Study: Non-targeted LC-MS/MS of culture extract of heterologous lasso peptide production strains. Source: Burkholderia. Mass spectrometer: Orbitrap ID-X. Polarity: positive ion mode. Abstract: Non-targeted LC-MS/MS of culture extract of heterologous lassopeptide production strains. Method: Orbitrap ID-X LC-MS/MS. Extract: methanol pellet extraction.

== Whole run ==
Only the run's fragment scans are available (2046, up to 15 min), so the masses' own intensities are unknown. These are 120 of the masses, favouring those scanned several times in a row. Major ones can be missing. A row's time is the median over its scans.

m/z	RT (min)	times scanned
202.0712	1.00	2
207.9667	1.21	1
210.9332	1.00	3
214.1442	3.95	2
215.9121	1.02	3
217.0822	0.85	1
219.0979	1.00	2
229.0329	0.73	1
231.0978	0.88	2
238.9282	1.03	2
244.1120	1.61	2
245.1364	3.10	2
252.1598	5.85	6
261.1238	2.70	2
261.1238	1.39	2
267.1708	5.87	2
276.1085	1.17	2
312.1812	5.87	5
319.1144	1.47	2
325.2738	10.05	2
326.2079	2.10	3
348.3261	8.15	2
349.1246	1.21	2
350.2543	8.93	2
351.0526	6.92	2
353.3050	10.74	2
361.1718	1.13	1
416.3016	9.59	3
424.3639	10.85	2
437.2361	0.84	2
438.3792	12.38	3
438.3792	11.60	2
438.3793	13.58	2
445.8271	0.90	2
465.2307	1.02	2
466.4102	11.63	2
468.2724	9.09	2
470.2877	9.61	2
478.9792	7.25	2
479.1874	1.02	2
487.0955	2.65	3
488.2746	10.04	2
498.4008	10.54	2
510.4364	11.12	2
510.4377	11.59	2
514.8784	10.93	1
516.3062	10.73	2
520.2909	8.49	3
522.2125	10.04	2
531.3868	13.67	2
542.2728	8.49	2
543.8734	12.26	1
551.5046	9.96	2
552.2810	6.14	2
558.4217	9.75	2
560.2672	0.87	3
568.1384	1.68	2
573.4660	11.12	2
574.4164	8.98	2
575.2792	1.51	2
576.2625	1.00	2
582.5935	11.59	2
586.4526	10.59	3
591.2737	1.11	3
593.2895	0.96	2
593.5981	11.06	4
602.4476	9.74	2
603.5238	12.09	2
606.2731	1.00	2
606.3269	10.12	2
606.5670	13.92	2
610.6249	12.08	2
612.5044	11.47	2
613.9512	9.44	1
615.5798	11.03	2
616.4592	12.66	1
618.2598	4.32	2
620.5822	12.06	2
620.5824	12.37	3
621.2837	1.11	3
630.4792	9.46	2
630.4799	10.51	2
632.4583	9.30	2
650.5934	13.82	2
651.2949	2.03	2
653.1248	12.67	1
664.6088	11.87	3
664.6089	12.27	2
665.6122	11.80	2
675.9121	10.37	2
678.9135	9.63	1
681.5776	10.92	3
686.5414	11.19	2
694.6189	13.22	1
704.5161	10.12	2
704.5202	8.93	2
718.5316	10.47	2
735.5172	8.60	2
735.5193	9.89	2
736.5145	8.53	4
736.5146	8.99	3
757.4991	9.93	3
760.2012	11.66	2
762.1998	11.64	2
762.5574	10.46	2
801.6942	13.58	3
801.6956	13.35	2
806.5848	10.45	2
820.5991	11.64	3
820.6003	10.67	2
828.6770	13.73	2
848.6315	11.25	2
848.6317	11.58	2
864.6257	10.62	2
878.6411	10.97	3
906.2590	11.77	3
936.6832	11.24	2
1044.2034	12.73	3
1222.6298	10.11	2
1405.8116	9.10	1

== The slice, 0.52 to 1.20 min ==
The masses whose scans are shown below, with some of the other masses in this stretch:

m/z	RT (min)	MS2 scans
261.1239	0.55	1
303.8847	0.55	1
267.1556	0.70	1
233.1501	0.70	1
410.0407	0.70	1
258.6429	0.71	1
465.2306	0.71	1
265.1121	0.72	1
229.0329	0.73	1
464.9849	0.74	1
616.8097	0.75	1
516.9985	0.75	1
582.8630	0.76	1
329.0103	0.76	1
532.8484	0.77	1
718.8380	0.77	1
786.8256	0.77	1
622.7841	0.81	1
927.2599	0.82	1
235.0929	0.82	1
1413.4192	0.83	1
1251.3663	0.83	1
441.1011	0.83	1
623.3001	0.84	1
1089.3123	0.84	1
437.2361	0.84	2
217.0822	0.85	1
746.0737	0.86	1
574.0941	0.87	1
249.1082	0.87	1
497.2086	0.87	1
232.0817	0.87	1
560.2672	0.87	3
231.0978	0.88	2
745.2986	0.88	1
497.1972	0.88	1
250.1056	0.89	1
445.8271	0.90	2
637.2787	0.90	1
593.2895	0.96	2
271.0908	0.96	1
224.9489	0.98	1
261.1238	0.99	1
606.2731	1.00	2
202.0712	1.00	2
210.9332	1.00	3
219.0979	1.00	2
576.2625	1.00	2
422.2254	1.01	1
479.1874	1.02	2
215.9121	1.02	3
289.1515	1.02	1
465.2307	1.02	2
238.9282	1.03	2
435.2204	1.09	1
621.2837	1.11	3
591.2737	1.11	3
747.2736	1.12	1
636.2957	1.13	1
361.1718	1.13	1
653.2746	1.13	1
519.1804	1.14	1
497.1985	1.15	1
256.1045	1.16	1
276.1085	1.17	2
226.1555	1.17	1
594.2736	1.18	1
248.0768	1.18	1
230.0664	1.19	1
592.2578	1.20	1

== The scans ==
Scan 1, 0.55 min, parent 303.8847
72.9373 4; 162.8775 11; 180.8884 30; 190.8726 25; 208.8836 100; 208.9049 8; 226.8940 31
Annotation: Likely inorganic or metal-containing ion.

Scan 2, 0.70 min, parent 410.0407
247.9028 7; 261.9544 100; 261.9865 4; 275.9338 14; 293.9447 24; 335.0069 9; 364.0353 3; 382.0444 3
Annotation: Likely inorganic or metal-containing ion.

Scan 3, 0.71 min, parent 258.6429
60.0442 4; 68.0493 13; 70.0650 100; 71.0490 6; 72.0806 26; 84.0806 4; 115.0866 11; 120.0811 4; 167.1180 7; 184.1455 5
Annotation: Formula: undetermined. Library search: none.

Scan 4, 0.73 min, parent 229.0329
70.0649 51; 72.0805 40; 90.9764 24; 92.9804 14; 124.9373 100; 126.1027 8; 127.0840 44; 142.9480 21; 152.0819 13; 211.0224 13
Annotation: Precursor loses H2O to 211.0224. Formula: undetermined. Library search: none.

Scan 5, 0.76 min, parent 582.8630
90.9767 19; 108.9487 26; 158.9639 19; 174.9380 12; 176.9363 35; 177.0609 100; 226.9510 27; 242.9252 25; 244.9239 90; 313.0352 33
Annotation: Likely inorganic or metal-containing ion.

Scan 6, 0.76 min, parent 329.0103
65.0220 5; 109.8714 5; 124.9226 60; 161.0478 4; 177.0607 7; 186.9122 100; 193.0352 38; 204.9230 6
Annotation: Likely inorganic or metal-containing ion.

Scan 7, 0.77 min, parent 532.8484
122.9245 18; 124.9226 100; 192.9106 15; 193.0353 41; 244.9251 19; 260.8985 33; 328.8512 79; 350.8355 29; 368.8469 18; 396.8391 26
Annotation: Likely inorganic or metal-containing ion.

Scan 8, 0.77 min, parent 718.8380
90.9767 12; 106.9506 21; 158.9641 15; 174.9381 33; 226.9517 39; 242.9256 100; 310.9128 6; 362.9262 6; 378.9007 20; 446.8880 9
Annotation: Probably not a sample metabolite as such: salt cluster ion, C10H10O20Na10K+.

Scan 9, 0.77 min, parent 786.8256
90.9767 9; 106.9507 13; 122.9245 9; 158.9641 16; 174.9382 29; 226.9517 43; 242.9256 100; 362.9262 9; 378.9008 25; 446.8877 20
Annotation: Probably not a sample metabolite as such: salt cluster ion, C11H7O18F6Na9K+.

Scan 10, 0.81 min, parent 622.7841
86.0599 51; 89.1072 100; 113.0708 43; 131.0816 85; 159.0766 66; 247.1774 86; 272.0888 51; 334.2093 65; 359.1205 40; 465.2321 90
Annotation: By mass alone: 159.0766 C6H11N2O3+, 131.0816 C5H11N2O2+, 113.0708 C5H9N2O+, 89.1072 C4H13N2+, 86.0599 C4H8NO+. Formula: undetermined. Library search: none.

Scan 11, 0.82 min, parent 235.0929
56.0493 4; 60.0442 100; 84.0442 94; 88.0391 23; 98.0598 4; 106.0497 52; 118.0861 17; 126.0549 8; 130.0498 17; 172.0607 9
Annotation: Tentatively H-glu-ser-oh, NC(CCC(=O)O)C(=O)NC(CO)C(=O)O or a related isomer (C8H14N2O6, [M+H]+). Likely class: Carboxylic acids and derivatives.
Peaks:
60.0442 C2H6NO+
84.0442 C4H6NO+
88.0391 C3H6NO2+
98.0598 C5H8NO+
106.0497 C3H8NO3+
118.0861 C5H12NO2+
126.0549 C6H8NO2+
130.0498 C5H8NO3+
172.0607 C7H10NO4+ loss of CH5NO2

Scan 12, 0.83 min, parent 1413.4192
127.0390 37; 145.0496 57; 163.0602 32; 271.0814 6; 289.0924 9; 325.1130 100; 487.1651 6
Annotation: By mass alone: 163.0602 C6H11O5+, 145.0496 C6H9O4+, 127.0390 C6H7O3+. Formula: undetermined. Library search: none.

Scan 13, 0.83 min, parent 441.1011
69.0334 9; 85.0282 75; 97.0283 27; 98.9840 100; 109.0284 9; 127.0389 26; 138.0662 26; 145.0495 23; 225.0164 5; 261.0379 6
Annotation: Ion C12H26O15P+, likely [M+H]+ of C12H25O15P; structure open.
Peaks:
69.0334 C4H5O+
85.0282 C4H5O2+
97.0283 C5H5O2+
98.9840 H4O4P+
109.0284 C6H5O2+
127.0389 C6H7O3+
145.0495 C6H9O4+
225.0164 C6H10O7P+
261.0379 C6H14O9P+

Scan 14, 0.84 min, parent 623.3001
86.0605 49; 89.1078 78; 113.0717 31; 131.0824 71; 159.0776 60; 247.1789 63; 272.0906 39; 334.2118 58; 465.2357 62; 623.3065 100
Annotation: By mass alone: 89.1078 C4H13N2+, 86.0605 C4H8NO+. Formula: undetermined. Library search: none.

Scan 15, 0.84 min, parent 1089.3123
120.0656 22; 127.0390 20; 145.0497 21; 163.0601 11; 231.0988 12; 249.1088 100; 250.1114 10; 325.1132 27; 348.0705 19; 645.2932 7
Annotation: By mass alone: 127.0390 C6H7O3+, 120.0656 C4H10NO3+. Formula: undetermined. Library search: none.

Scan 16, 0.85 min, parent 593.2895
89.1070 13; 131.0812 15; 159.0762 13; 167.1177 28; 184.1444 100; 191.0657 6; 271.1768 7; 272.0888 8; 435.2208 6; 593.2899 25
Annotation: Best ion formula, uncertain: C22H41N8O11+.
Peaks:
89.1070 C4H13N2+
131.0812 C5H11N2O2+
159.0762 C6H11N2O3+
167.1177 C9H15N2O+
184.1444 C9H18N3O+
191.0657 C6H11N2O5+
271.1768 C12H23N4O3+
593.2899 precursor

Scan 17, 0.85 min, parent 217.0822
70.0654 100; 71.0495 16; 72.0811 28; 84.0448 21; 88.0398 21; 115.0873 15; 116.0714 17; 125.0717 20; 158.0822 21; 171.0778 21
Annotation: Ion C8H13N2O5+, likely [M+H]+ of C8H12N2O5; structure open. Likely class: Carboxylic acids and derivatives.
Peaks:
70.0654 C4H8N+
71.0495 C4H7O+
72.0811 C4H10N+
84.0448 C4H6NO+
88.0398 C3H6NO2+
115.0873 C5H11N2O+
116.0714 C5H10NO2+
125.0717 C6H9N2O+ loss of C2H4O4

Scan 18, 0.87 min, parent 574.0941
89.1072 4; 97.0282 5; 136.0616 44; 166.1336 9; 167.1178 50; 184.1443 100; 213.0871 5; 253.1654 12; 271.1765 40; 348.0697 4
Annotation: Tentatively COC1OC(COP(=O)(O)OP(=O)(O)OCC2OC(n3cnc4c(N)ncnc43)C(O)C2O)C(O)C1O or a related isomer (C16H25N5O14P2, [M+H]+). A better scan would help confirm this.
Peaks:
89.1072 C4H13N2+
97.0282 C5H5O2+
136.0616 C5H6N5+
166.1336 C9H16N3+
167.1178 C9H15N2O+
184.1443 C9H18N3O+
213.0871 C9H13N2O4+
271.1765 C12H23N4O3+

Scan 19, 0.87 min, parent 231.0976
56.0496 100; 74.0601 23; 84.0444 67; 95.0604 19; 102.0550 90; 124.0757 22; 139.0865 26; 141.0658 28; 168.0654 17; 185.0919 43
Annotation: Ion formula C9H15N2O5+; adduct and structure open. Likely class: Carboxylic acids and derivatives.
Peaks:
56.0496 C3H6N+
74.0601 C3H8NO+
84.0444 C4H6NO+
95.0604 C5H7N2+
102.0550 C4H8NO2+
124.0757 C7H10NO+
139.0865 C7H11N2O+ loss of C2H4O4
141.0658 C6H9N2O2+ loss of C3H6O3
168.0654 C8H10NO3+ loss of CH5NO2
185.0919 C8H13N2O3+ loss of CH2O2

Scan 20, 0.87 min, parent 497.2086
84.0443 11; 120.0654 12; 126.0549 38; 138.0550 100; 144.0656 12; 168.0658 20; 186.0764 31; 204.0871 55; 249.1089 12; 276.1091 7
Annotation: By mass alone: 168.0658 C8H10NO3+, 144.0656 C6H10NO3+, 138.0550 C7H8NO2+, 126.0549 C6H8NO2+, 120.0654 C4H10NO3+, 84.0443 C4H6NO+. Candidate ion formulas, none certain: C27H30FN2O6+ 0.14. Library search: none.

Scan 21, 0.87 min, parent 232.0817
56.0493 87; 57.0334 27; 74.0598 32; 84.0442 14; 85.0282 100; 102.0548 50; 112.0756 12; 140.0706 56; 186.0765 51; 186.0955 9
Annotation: Ion formula C9H14NO6+; adduct and structure open. Likely class: Carboxylic acids and derivatives.
Peaks:
56.0493 C3H6N+
57.0334 C3H5O+
74.0598 C3H8NO+
84.0442 C4H6NO+
85.0282 C4H5O2+
102.0548 C4H8NO2+
112.0756 C6H10NO+
140.0706 C7H10NO2+ loss of C2H4O4
186.0765 C8H12NO4+ loss of CH2O2

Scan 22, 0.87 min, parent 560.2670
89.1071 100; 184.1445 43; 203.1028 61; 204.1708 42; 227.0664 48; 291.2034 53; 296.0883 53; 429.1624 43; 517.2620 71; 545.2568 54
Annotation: Best ion formula, uncertain: C22H38N7O10+. A better scan would help confirm this.
Peaks:
89.1071 C4H13N2+
184.1445 C9H18N3O+
203.1028 C8H15N2O4+
204.1708 C9H22N3O2+
291.2034 C12H27N4O4+
429.1624 C17H25N4O9+
517.2620 C21H37N6O9+ loss of HNCO

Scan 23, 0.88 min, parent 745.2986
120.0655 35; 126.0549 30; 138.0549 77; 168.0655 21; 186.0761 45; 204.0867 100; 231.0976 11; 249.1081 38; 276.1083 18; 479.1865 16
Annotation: By mass alone: 168.0655 C8H10NO3+, 138.0549 C7H8NO2+, 126.0549 C6H8NO2+, 120.0655 C4H10NO3+. Formula: undetermined. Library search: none.

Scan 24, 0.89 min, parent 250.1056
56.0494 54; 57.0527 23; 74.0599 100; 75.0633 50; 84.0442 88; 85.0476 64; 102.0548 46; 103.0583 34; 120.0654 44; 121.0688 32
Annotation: Best ion formula, uncertain: C11H17NNaO4+. This ion alone may not settle the call.
Peaks:
56.0494 C3H6N+
74.0599 C3H8NO+
84.0442 C4H6NO+
102.0548 C4H8NO2+
120.0654 C4H10NO3+

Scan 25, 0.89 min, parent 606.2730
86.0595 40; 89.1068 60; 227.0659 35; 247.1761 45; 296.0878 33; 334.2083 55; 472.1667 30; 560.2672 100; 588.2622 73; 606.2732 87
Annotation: Ion C23H40N7O12+, likely [M+H]+ of C23H39N7O12; structure open.
Ranked candidates for C23H39N7O12 [M+H]+:
NCCCCNC(=O)C(CCCN(O)C=O)NC(=O)C(CO)NC(=O)C(NC(=O)C(CCC=O)NC=O)C(O)C(=O)O (in silico): 14%
not listed: 86%
Peaks:
86.0595 C4H8NO+
89.1068 C4H13N2+
227.0659 C9H11N2O5+
247.1761 C10H23N4O3+
334.2083 C13H28N5O5+
472.1667 C18H26N5O10+
560.2672 C22H38N7O10+ loss of CH2O2
588.2622 C23H38N7O11+ loss of H2O
606.2732 precursor

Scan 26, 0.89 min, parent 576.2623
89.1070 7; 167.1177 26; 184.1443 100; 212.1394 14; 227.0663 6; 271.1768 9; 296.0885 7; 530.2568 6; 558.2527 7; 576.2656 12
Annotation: Ion C22H38N7O11+, likely [M+H]+ of C22H37N7O11; structure open. A better scan would help confirm this.
Peaks:
89.1070 C4H13N2+
167.1177 C9H15N2O+
184.1443 C9H18N3O+
212.1394 C10H18N3O2+
227.0663 C9H11N2O5+
271.1768 C12H23N4O3+
530.2568 C21H36N7O9+ loss of CH2O2
558.2527 C22H36N7O10+ loss of H2O
576.2656 precursor

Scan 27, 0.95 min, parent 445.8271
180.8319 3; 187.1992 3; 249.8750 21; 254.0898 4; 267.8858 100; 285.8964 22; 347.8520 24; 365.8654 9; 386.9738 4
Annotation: Likely inorganic or metal-containing ion.

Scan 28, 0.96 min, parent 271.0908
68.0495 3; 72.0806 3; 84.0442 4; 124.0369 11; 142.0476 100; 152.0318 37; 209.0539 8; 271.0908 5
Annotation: Ion C9H16N2NaO6+, likely [M+Na]+ of C9H16N2O6; structure open. Likely class: Carboxylic acids and derivatives.
Ranked candidates for C9H16N2O6 [M+Na]+:
gamma-glutamylthreonine, CC(O)C(NC(=O)CCC(N)C(=O)O)C(=O)O: 18%
Glu-Thr, CC(O)C(NC(=O)C(N)CCC(=O)O)C(=O)O: 4%
not listed: 78%
Peaks:
124.0369 C4H7NNaO2+
142.0476 C4H9NNaO3+
152.0318 C5H7NNaO3+
209.0539 C7H10N2NaO4+ loss of C2H6O2
271.0908 precursor

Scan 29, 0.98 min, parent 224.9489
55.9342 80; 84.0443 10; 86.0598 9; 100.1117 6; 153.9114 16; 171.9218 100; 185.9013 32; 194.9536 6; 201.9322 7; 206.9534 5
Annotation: Likely inorganic or metal-containing ion.

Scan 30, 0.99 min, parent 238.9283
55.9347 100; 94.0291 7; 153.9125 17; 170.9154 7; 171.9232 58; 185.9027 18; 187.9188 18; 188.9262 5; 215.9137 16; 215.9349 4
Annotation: Likely inorganic or metal-containing ion.

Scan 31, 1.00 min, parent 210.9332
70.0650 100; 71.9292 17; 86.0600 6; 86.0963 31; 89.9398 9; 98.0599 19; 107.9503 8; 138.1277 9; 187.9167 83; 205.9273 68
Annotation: Formula: undetermined. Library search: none.

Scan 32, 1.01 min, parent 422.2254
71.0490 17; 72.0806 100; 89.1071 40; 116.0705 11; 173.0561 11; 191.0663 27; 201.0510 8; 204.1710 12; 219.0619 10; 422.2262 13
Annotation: Ion C16H32N5O8+, likely [M+H]+ of C16H31N5O8; structure open.
Peaks:
71.0490 C4H7O+
72.0806 C4H10N+
89.1071 C4H13N2+
116.0705 C5H10NO2+
173.0561 C6H9N2O4+
191.0663 C6H11N2O5+
201.0510 C7H9N2O5+
204.1710 C9H22N3O2+
219.0619 C7H11N2O6+
422.2262 precursor

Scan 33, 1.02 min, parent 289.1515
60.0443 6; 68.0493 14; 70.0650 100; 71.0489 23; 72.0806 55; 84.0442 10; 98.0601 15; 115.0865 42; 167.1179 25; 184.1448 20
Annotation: Candidate ion formulas, none certain: C11H21N4O5+ 0.56. If right, neutral C11H20N4O5, [M+H]+. Assuming C11H21N4O5+: peaks explained: 184.1448 C9H18N3O+, 167.1179 C9H15N2O+, 115.0865 C5H11N2O+, 98.0601 C5H8NO+, 84.0442 C4H6NO+, 72.0806 C4H10N+, 71.0489 C4H7O+, 70.0650 C4H8N+, 68.0493 C4H6N+, 60.0443 C2H6NO+. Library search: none.

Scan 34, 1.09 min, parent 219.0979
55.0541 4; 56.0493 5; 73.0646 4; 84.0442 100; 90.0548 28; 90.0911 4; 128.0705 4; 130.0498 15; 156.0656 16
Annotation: Formula C8H14N2O5, ion [M+H]+. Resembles Gamma-Glutamylalanine (OC(=O)C(C)NC(=O)CCC(N)C(=O)O) but not peak for peak; possibly an isomer. Class: Carboxylic acids and derivatives.
Peaks:
56.0493 C3H6N+
84.0442 C4H6NO+
90.0548 C3H8NO2+
128.0705 C6H10NO2+ loss of C2H5NO3
130.0498 C5H8NO3+ loss of C3H7NO2
156.0656 C7H10NO3+ loss of CH5NO2

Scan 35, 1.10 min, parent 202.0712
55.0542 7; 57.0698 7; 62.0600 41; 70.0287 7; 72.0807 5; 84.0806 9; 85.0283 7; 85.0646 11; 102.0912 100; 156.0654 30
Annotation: Comes out with scan 34, and the two masses fit one molecule, C8H14N2O5, as [M+H]+ there and [M+H-NH3]+ here. The ion is then C8H12NO5+.
Peaks:
55.0542 C4H7+
57.0698 C4H9+
62.0600 C2H8NO+
70.0287 C3H4NO+
72.0807 C4H10N+
84.0806 C5H10N+
85.0283 C4H5O2+
85.0646 C5H9O+
102.0912 C5H12NO+ loss of C3O4
156.0654 C7H10NO3+ loss of CH2O2

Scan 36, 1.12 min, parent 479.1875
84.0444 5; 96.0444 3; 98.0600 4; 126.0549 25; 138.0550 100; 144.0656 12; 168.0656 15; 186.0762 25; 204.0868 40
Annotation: Likely (NAG)(NAM)-None, CC(=O)NC1C(OC2C(CO)OC(O)C(NC(C)=O)C2OC(C)C(=O)O)OC(CO)C(O)C1O or a close isomer (C19H32N2O13, [M+H-H2O]+). Likely class: Organooxygen compounds.
Ranked candidates:
(NAG)(NAM)-None, CC(=O)NC1C(OC2C(CO)OC(O)C(NC(C)=O)C2OC(C)C(=O)O)OC(CO)C(O)C1O as [M+H-H2O]+: 48%
(NAG)(anNAM)-None, CC(=O)NC1C(OC2C3COC(O3)C(NC(C)=O)C2OC(C)C(=O)O)OC(CO)C(O)C1O as [M+H]+: 7%
beta-MurNAc-(1->4)-GlcpNAc, CC(=O)NC1C(O)OC(CO)C(OC2OC(CO)C(O)C(OC(C)C(=O)O)C2NC(C)=O)C1O as [M+H-H2O]+: 7%
CC(=O)NC1C(OC(=O)C(C)OC2C(O)C(CO)OC(O)C2NC(C)=O)OC(CO)C(O)C1O as [M+H-H2O]+: 3%
not listed: 35%
Peaks:
84.0444 C4H6NO+
126.0549 C6H8NO2+
138.0550 C7H8NO2+
144.0656 C6H10NO3+
168.0656 C8H10NO3+
186.0762 C8H12NO4+
204.0868 C8H14NO5+

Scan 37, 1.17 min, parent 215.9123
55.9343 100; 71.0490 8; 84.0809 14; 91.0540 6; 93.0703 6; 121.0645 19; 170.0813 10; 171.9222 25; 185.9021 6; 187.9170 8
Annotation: Likely inorganic or metal-containing ion.

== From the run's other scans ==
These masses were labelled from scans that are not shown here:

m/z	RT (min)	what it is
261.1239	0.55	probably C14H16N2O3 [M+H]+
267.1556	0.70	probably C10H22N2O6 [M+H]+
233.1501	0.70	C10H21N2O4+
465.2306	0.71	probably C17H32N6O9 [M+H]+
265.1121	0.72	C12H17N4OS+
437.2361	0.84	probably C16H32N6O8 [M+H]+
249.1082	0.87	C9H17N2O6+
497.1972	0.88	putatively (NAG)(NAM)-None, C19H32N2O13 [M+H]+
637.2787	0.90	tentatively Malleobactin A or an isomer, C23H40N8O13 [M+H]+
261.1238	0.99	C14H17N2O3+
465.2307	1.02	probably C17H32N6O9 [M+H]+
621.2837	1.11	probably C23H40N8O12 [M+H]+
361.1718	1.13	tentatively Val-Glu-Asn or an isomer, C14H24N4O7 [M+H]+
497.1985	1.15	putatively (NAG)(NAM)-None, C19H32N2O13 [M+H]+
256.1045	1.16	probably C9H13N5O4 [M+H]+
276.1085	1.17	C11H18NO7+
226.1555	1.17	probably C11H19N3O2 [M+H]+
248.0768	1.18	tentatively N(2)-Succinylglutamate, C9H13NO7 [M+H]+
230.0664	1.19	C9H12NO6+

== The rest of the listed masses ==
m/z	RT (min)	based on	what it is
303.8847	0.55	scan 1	probably an inorganic or metal-containing ion
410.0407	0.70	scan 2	probably an inorganic or metal-containing ion
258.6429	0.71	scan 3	no label
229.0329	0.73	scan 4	no label
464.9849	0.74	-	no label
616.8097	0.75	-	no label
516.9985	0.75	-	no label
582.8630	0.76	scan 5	probably an inorganic or metal-containing ion
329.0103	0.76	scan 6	probably an inorganic or metal-containing ion
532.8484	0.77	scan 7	probably an inorganic or metal-containing ion
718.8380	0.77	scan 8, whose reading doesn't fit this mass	no label
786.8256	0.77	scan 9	probably a salt cluster ion
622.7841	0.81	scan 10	no label
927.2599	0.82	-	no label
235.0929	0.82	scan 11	tentatively H-glu-ser-oh or an isomer, C8H14N2O6 [M+H]+
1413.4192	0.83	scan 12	no label
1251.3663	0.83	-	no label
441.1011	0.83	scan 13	probably C12H25O15P [M+H]+
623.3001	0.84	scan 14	no label
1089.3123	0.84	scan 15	no label
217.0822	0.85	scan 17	probably C8H12N2O5 [M+H]+
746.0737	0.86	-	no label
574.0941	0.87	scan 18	tentatively COC1OC(COP(=O)(O)OP(=O)(O)OCC2OC(n3cnc4c(N)ncnc43)C(O)C2O)C(O)C1O or an isomer, C16H25N5O14P2 [M+H]+
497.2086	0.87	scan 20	no label
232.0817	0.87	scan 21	C9H14NO6+
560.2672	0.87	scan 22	tentatively C22H38N7O10+
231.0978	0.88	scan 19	C9H15N2O5+
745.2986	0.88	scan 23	no label
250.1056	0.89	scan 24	tentatively C11H17NNaO4+
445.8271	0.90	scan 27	probably an inorganic or metal-containing ion
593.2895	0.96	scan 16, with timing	probably [M+NH4]+ of the molecule that gives 576.2625 (C22H37N7O11)
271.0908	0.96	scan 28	probably C9H16N2O6 [M+Na]+
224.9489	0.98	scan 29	probably an inorganic or metal-containing ion
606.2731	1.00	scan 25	probably C23H39N7O12 [M+H]+
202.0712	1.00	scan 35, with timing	probably [M+H-NH3]+ of the molecule that gives 219.0979 (tentatively Gamma-Glutamylalanine or an isomer)
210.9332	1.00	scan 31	no label
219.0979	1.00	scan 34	tentatively Gamma-Glutamylalanine or an isomer, C8H14N2O5 [M+H]+
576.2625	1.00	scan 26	probably C22H37N7O11 [M+H]+
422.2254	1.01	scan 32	probably C16H31N5O8 [M+H]+
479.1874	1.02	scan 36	likely (NAG)(NAM)-None or an isomer, C19H32N2O13 [M+H-H2O]+
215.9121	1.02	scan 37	probably an inorganic or metal-containing ion
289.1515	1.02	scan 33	no label
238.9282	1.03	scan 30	probably an inorganic or metal-containing ion
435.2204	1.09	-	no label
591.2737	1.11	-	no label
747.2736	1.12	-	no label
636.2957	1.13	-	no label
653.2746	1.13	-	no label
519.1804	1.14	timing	probably [M+Na]+ of the molecule that gives 497.1985 (putatively (NAG)(NAM)-None)
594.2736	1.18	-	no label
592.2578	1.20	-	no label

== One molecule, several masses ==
- At 1.00 min, 2 masses probably come from one molecule, tentatively Gamma-Glutamylalanine or an isomer (C8H14N2O5): 219.0979 [M+H]+ and 202.0712 [M+H-NH3]+.
- At 1.00 min, 2 masses probably come from one molecule, C22H37N7O11: 576.2625 [M+H]+ and 593.2895 [M+NH4]+.
- At 1.15 min, 2 masses probably come from one molecule, putatively (NAG)(NAM)-None (C19H32N2O13): 497.1985 [M+H]+ and 519.1804 [M+Na]+.